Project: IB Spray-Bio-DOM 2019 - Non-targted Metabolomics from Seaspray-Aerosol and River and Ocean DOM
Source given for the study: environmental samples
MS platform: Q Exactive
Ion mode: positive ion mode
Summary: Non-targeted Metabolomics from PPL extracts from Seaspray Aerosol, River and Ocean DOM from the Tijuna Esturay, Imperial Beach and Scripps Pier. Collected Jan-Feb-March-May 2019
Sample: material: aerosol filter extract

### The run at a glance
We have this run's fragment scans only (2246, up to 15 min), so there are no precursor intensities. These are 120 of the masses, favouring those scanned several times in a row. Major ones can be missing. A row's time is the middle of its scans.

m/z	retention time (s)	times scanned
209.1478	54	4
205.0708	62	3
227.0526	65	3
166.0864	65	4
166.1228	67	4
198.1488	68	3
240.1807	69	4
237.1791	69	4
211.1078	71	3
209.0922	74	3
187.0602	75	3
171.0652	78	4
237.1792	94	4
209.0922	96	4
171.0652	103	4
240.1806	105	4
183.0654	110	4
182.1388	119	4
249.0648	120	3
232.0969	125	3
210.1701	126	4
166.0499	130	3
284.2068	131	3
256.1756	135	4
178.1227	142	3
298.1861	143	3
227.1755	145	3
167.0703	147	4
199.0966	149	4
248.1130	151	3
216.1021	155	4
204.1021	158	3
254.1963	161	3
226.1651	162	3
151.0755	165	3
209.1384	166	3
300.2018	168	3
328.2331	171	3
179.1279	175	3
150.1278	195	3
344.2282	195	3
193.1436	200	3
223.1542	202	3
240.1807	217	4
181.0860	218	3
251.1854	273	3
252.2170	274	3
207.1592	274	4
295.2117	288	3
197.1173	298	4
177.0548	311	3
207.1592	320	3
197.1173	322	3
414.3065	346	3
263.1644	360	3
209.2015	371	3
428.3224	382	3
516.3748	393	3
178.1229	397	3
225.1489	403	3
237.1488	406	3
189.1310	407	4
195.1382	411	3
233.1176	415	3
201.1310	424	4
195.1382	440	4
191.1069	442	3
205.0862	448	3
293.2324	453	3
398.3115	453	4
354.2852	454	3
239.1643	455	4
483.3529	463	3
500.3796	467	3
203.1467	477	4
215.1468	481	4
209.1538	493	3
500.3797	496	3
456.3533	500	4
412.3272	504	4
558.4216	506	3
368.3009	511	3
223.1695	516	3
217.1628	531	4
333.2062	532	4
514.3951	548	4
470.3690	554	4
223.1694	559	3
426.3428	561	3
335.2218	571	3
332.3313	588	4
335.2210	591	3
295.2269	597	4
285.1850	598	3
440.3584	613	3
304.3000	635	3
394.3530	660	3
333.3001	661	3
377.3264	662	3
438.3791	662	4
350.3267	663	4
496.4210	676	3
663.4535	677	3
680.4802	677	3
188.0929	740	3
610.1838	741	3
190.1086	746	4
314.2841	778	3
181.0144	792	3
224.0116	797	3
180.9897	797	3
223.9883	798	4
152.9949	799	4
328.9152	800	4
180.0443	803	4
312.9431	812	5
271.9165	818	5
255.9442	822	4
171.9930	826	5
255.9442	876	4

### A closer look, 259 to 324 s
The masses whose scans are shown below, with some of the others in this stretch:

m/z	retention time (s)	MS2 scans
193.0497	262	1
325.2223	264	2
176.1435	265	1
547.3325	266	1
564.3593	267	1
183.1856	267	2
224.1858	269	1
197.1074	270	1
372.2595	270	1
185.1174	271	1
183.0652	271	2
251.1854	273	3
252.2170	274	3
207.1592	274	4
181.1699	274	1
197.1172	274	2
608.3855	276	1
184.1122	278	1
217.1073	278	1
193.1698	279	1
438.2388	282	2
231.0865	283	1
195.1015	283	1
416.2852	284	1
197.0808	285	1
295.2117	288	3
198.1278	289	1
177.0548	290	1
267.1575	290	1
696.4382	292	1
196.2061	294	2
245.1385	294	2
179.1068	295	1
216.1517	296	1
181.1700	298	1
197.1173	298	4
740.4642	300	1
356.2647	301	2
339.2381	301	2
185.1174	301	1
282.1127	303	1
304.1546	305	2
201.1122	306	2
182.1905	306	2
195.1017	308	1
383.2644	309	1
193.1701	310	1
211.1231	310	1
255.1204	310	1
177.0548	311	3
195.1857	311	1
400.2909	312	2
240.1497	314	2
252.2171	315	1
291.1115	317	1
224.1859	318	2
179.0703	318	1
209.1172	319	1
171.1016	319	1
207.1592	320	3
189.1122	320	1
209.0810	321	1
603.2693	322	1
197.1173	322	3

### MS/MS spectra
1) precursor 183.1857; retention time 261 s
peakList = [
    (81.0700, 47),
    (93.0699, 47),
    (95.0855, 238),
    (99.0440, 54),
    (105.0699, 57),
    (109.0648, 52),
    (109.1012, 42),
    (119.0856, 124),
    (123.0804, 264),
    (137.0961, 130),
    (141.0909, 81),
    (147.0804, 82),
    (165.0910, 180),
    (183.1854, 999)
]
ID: Ion C11H23N2+, likely [M+H]+ of C11H22N2; structure open.

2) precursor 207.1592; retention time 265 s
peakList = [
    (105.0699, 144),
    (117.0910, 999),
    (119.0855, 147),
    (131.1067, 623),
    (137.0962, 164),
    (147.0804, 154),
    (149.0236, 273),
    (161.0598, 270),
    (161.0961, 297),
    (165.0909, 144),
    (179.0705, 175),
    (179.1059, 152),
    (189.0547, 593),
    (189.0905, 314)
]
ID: Ion C10H23O4+, likely [M+H]+ of C10H22O4; structure open.

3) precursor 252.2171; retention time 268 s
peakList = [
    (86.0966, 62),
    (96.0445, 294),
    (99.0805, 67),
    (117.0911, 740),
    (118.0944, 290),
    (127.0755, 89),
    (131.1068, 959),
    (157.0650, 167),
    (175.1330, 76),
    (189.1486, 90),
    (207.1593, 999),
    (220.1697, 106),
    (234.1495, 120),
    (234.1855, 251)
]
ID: Neutral losses: C2H7N to 207.1593. Ion C12H30NO4+, likely [M+NH4]+ of C12H26O4; structure open.

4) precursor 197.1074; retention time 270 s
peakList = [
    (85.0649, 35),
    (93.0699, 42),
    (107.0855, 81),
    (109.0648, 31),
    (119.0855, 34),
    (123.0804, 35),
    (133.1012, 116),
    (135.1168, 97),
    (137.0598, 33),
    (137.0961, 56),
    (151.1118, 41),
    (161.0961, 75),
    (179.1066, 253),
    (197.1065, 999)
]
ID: Low-mass fragments fit 135.1168 C10H15+, 133.1012 C10H13+, 119.0855 C9H11+, 107.0855 C8H11+, 93.0699 C7H9+. No formula scored well. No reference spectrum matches.

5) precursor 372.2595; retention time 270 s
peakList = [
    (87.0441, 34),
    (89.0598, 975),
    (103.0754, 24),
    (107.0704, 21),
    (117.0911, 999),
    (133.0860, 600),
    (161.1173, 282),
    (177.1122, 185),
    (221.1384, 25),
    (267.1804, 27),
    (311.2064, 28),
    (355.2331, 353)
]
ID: Neutral losses: NH3 to 355.2331. [M+NH4]+ of C16H34O8, probably CCOCCOCCOCCOCCOCCOCCOCCO.
Candidates for C16H34O8 [M+NH4]+, with the chance of each:
  CCOCCOCCOCCOCCOCCOCCOCCO, p=71%
  other, p=29%

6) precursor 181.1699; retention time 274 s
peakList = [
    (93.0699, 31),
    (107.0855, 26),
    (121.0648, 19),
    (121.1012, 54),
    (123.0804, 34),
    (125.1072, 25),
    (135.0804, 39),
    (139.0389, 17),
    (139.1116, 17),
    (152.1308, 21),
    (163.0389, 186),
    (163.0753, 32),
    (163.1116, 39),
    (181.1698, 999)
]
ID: Neutral losses: C4H8 to 125.1072. Tentative composition C11H21N2+.

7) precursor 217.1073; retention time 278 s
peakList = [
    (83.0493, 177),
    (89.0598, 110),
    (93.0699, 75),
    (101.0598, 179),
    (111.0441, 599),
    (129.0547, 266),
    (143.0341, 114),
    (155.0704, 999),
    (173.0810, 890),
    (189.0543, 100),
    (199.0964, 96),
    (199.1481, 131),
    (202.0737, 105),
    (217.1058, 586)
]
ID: [M+H]+ of C10H16O5; best candidate, uncertain: Lactone G (AA-DEG), O=C1CCCCC(=O)OCCOCCO1.
Candidates for C10H16O5 [M+H]+, with the chance of each:
  Lactone G (AA-DEG), O=C1CCCCC(=O)OCCOCCO1, p=60%
  other, p=40%

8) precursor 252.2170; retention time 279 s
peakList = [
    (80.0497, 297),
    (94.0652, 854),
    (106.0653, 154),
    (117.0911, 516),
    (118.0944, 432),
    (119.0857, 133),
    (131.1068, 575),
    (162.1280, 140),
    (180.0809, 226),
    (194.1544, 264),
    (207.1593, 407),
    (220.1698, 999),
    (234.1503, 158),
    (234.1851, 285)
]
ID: Neutral losses: C2H7N to 207.1593. Tentative composition C12H30NO4+. A better scan would help confirm this.

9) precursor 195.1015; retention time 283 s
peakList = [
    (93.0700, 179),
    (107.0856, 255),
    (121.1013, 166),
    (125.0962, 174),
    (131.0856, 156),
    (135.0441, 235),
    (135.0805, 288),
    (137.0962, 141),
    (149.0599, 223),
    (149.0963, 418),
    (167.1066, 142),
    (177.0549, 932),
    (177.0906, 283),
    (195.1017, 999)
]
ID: Neutral losses: H2O to 177.0906, CH2O2 to 149.0963, C2H6O to 149.0599, C2H4O2 to 135.0805. Composition C11H15O3+; not identified further.

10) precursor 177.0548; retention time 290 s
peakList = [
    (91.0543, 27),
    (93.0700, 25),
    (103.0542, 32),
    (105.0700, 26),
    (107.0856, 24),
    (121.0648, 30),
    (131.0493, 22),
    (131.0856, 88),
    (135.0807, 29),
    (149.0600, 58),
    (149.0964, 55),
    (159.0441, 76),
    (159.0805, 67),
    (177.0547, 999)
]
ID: Neutral losses: H2O to 159.0441, CO to 149.0600, C2H2O3 to 103.0542, C3H2O3 to 91.0543. Composition C10H9O3+; not identified further.

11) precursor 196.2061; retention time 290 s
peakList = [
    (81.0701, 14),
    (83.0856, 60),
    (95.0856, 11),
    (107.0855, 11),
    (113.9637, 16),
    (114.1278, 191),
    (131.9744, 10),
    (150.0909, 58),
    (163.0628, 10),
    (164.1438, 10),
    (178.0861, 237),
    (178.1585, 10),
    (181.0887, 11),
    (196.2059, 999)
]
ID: Composition C13H26N+; not identified further.

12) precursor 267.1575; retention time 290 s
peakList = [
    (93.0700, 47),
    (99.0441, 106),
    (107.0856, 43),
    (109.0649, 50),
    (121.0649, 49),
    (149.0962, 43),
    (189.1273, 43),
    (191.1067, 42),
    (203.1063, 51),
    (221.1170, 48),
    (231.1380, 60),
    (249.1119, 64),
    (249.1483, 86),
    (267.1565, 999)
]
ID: Tentative composition C13H24NaO4+. This ion alone may not settle the call.

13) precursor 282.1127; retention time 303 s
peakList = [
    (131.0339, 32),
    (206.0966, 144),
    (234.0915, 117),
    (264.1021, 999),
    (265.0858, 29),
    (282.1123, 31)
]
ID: Neutral losses: H2O to 264.1021. [M+H]+ of C17H15NO3, probably Noroliveroline, OC1c2ccccc2-c2c3c(cc4c2C1NCC4)OCO3.
Candidates for C17H15NO3 [M+H]+, with the chance of each:
  Noroliveroline, OC1c2ccccc2-c2c3c(cc4c2C1NCC4)OCO3, p=73%
  other, p=27%

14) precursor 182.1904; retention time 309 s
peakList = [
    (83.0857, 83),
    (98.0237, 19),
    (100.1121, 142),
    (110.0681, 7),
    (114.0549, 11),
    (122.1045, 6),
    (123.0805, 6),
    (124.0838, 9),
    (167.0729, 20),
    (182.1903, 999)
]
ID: Composition C12H24N+; not identified further. A better scan would help confirm this.

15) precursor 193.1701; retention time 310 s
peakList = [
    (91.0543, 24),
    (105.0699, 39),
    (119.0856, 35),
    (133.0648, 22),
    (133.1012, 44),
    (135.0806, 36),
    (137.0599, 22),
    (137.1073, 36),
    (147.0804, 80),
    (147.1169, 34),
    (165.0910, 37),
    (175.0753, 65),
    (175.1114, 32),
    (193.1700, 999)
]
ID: Neutral losses: C4H8 to 137.1073. Low-mass fragments fit 147.1169 C11H15+, 137.1073 C8H13N2+, 133.1012 C10H13+, 119.0856 C9H11+, 105.0699 C8H9+. No formula scored well. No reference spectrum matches.

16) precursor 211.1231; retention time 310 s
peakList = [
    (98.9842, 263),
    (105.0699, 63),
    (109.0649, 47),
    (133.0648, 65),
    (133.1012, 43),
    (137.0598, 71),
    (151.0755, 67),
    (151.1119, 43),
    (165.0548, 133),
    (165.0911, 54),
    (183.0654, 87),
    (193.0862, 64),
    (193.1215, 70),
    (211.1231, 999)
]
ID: Low-mass fragments fit 133.1012 C10H13+, 105.0699 C8H9+. No formula scored well. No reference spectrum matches.

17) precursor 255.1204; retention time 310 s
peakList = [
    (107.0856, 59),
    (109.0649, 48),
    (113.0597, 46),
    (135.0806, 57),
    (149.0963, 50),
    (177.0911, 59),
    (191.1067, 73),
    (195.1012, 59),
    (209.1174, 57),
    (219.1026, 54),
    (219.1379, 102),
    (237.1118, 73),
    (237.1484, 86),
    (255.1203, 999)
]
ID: Tentative composition C11H20NaO5+. This ion alone may not settle the call.

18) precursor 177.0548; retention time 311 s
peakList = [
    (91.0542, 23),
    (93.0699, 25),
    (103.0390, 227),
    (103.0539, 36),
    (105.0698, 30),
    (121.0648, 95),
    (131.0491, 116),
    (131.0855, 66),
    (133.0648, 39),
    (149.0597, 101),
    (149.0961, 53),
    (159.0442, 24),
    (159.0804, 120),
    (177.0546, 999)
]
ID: Neutral losses: CO to 149.0597, CO2 to 133.0648, CH2O2 to 131.0491, C2H2O3 to 103.0539. Composition C10H9O3+; not identified further.

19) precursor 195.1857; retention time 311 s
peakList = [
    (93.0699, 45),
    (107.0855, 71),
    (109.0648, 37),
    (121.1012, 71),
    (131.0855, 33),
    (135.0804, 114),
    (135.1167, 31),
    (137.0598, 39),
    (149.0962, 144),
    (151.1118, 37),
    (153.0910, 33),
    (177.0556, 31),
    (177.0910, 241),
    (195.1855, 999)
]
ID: Low-mass fragments fit 135.1167 C10H15+, 107.0855 C8H11+, 93.0699 C7H9+. No formula scored well. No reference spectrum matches.

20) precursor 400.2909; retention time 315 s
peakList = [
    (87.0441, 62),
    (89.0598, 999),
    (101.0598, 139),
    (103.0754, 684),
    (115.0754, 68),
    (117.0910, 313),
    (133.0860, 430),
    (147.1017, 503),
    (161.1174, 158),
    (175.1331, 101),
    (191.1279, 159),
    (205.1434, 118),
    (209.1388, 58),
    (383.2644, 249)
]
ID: Neutral losses: NH3 to 383.2644. Ion C18H42NO8+, likely [M+NH4]+ of C18H38O8; structure open.

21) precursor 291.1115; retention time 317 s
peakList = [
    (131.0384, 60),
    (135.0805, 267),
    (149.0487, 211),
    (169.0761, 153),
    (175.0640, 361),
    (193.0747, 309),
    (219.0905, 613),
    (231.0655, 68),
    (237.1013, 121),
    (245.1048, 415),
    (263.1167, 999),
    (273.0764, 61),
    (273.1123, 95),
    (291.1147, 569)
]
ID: Probably not a sample metabolite as such: calcium adduct ion, CaC11H23O6+.

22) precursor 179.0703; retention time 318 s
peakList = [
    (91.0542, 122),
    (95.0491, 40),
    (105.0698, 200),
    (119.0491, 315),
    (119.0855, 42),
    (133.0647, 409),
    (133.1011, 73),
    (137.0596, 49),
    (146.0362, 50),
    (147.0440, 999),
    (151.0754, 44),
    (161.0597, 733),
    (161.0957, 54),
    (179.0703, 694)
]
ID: C10H10O3, seen as [M+H]+. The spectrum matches Coniferyl aldehyde, c1(O)ccc(C=CC=O)cc1OC (MSI level 2). Isomers are not excluded.

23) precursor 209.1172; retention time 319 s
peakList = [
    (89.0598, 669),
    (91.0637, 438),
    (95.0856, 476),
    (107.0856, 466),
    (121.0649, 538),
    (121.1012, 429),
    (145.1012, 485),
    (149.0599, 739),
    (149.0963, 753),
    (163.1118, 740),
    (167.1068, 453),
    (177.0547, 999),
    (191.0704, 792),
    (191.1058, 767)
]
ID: Neutral losses: H2O to 191.1058, CH2O2 to 163.1118, C2H4O2 to 149.0963, CH2O2 + H2O to 145.1012. Low-mass fragments fit 163.1118 C11H15O+, 149.0963 C10H13O+, 145.1012 C11H13+, 121.0649 C8H9O+, 89.0598 C4H9O2+. Commonly read as 89.0598 (polyethylene glycol unit), though other structures fit. No formula scored well. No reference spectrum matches.

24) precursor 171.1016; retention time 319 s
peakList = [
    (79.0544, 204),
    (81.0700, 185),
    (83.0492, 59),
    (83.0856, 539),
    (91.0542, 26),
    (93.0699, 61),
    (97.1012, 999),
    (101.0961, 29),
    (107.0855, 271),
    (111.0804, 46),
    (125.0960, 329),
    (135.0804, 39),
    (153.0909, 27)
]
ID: Composition C9H15O3+; not identified further.

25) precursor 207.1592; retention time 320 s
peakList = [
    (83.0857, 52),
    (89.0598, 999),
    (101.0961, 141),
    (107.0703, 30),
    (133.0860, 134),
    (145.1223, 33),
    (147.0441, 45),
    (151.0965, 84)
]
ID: [M+H]+ of C10H22O4: Triethylene glycol monobutyl ether, CCCCOCCOCCOCCO. Class: Organooxygen compounds.
Candidates for C10H22O4 [M+H]+, with the chance of each:
  Triethylene glycol monobutyl ether, CCCCOCCOCCOCCO, p=98%
  other, p=2%

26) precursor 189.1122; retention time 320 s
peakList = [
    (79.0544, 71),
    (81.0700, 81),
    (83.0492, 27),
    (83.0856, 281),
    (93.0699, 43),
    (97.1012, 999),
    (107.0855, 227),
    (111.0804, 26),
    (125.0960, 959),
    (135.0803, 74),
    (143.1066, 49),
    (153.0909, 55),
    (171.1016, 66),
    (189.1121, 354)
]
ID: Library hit: Azelaic acid; C9H16O4; [M+H]+; O=C(O)CCCCCCCC(=O)O. Lipid shorthand: FA 9:1;O2.

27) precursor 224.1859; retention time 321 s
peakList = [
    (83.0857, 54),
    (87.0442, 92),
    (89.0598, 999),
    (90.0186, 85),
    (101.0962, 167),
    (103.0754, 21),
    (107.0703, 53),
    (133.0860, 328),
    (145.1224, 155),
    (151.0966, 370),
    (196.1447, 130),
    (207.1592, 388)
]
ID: Comes out with scan 25, and together they fit one molecule, C10H22O4, as [M+H]+ there and [M+NH4]+ here. [M+NH4]+ of C10H22O4: Triethylene glycol monobutyl ether, CCCCOCCOCCOCCO.
Candidates for C10H22O4 [M+NH4]+, with the chance of each:
  Triethylene glycol monobutyl ether, CCCCOCCOCCOCCO, p=96%
  other, p=4%

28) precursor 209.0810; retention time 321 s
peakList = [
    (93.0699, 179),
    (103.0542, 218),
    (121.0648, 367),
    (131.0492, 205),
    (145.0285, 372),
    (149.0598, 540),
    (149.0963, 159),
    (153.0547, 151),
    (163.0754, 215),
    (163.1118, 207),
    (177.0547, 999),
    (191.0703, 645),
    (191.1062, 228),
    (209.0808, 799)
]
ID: Composition C11H13O4+; not identified further.

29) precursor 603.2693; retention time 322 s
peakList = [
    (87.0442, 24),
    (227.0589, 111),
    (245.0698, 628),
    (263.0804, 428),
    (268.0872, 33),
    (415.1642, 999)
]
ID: Formula C23H40F2N4O12 ([M+H]+), rings plus double bonds: 5. No structure assigned.

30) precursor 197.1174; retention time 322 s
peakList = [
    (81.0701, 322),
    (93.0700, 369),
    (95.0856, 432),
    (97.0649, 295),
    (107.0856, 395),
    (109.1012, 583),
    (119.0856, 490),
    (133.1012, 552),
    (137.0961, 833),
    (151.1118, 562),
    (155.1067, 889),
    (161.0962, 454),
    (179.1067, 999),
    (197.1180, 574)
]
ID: Neutral losses: H2O to 179.1067, C2H2O to 155.1067, CH2O2 to 151.1118, C2H4O2 to 137.0961. [M+H]+ of C11H16O3; best candidate, uncertain: Loliolide, CC1(C)CC(O)CC2(C)OC(=O)C=C12.
Candidates for C11H16O3 [M+H]+, with the chance of each:
  Loliolide, CC1(C)CC(O)CC2(C)OC(=O)C=C12, p=53%
  2-acetyl-4,4,6-trimethylcyclohexane-1,3-dione, CC(=O)C1C(=O)C(C)CC(C)(C)C1=O, p=3%
  other, p=44%

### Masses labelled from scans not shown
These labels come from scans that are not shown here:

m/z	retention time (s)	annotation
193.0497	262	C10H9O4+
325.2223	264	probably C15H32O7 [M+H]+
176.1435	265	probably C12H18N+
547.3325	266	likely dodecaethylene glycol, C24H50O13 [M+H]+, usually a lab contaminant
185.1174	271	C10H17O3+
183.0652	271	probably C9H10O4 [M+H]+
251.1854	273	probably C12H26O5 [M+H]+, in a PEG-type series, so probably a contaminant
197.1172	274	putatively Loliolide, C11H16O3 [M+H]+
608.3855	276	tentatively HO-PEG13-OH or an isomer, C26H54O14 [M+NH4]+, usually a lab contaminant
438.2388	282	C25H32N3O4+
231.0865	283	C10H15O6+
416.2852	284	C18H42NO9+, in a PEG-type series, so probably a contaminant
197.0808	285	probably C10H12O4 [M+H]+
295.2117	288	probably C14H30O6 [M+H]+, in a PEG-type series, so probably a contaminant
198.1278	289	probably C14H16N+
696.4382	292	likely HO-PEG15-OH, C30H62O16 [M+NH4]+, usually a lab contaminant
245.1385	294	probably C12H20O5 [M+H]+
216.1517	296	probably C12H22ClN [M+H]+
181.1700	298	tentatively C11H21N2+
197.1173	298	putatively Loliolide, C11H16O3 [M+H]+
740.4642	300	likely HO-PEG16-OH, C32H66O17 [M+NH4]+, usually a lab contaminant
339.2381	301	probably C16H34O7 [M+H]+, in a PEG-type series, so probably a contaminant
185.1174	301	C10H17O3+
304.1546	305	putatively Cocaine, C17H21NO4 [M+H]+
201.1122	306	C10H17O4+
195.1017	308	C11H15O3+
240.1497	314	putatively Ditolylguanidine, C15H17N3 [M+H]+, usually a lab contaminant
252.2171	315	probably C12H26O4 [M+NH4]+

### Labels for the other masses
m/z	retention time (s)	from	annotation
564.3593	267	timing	probably [M+NH4]+ of the molecule that gives 547.3325 (likely dodecaethylene glycol), usually a lab contaminant
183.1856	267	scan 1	probably C11H22N2 [M+H]+
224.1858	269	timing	probably [M+NH4]+ of the molecule that gives 207.1592 (C10H22O4), in a PEG-type series, so probably a contaminant
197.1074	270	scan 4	no label
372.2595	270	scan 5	likely CCOCCOCCOCCOCCOCCOCCOCCO, C16H34O8 [M+NH4]+, usually a lab contaminant
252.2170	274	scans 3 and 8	probably C12H26O4 [M+NH4]+
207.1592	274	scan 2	probably C10H22O4 [M+H]+, in a PEG-type series, so probably a contaminant
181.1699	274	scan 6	tentatively C11H21N2+
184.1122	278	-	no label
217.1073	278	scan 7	tentatively Lactone G (AA-DEG), C10H16O5 [M+H]+, usually a lab contaminant
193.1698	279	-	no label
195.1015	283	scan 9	C11H15O3+
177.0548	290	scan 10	C10H9O3+
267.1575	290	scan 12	tentatively C13H24NaO4+
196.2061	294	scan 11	probably C13H26N+
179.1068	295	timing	probably [M+H-H2O]+ of the molecule that gives 197.1173 (putatively Loliolide)
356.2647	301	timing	probably [M+NH4]+ of the molecule that gives 339.2381 (C16H34O7), in a PEG-type series, so probably a contaminant
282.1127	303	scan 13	likely Noroliveroline, C17H15NO3 [M+H]+
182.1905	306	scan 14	probably C12H24N+
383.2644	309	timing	probably [M+H]+ of the molecule that gives 400.2909 (C18H38O8)
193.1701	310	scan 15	no label
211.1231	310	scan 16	no label
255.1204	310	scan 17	tentatively C11H20NaO5+
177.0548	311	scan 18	C10H9O3+
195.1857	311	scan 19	no label
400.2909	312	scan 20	probably C18H38O8 [M+NH4]+
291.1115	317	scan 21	probably a calcium adduct ion
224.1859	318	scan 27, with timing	probably [M+NH4]+ of the molecule that gives 207.1592 (Triethylene glycol monobutyl ether), usually a lab contaminant
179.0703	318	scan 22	putatively Coniferyl aldehyde, C10H10O3 [M+H]+
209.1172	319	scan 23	no label
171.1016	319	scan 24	C9H15O3+
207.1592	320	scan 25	Triethylene glycol monobutyl ether, C10H22O4 [M+H]+, usually a lab contaminant
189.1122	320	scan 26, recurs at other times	putatively Azelaic acid, C9H16O4 [M+H]+ (perhaps background, or a peak's tail)
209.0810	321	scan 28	C11H13O4+
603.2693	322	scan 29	probably C23H40F2N4O12 [M+H]+
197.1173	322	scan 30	tentatively Loliolide, C11H16O3 [M+H]+

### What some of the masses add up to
- At 266 s, 2 masses probably come from one molecule, likely dodecaethylene glycol (C24H50O13), usually a lab contaminant: 547.3325 [M+H]+ and 564.3593 [M+NH4]+.
- At 274 s, 2 masses probably come from one molecule, C10H22O4, in a PEG-type series, so probably a contaminant: 207.1592 [M+H]+ and 224.1858 [M+NH4]+.
- At 298 s, 2 masses probably come from one molecule, putatively Loliolide (C11H16O3): 197.1173 [M+H]+ and 179.1068 [M+H-H2O]+.
- At 301 s, 2 masses probably come from one molecule, C16H34O7, in a PEG-type series, so probably a contaminant: 339.2381 [M+H]+ and 356.2647 [M+NH4]+.
- At 312 s, 2 masses probably come from one molecule, C18H38O8: 400.2909 [M+NH4]+ and 383.2644 [M+H]+.
- At 320 s, 2 masses probably come from one molecule, Triethylene glycol monobutyl ether (C10H22O4), usually a lab contaminant: 207.1592 [M+H]+ and 224.1859 [M+NH4]+.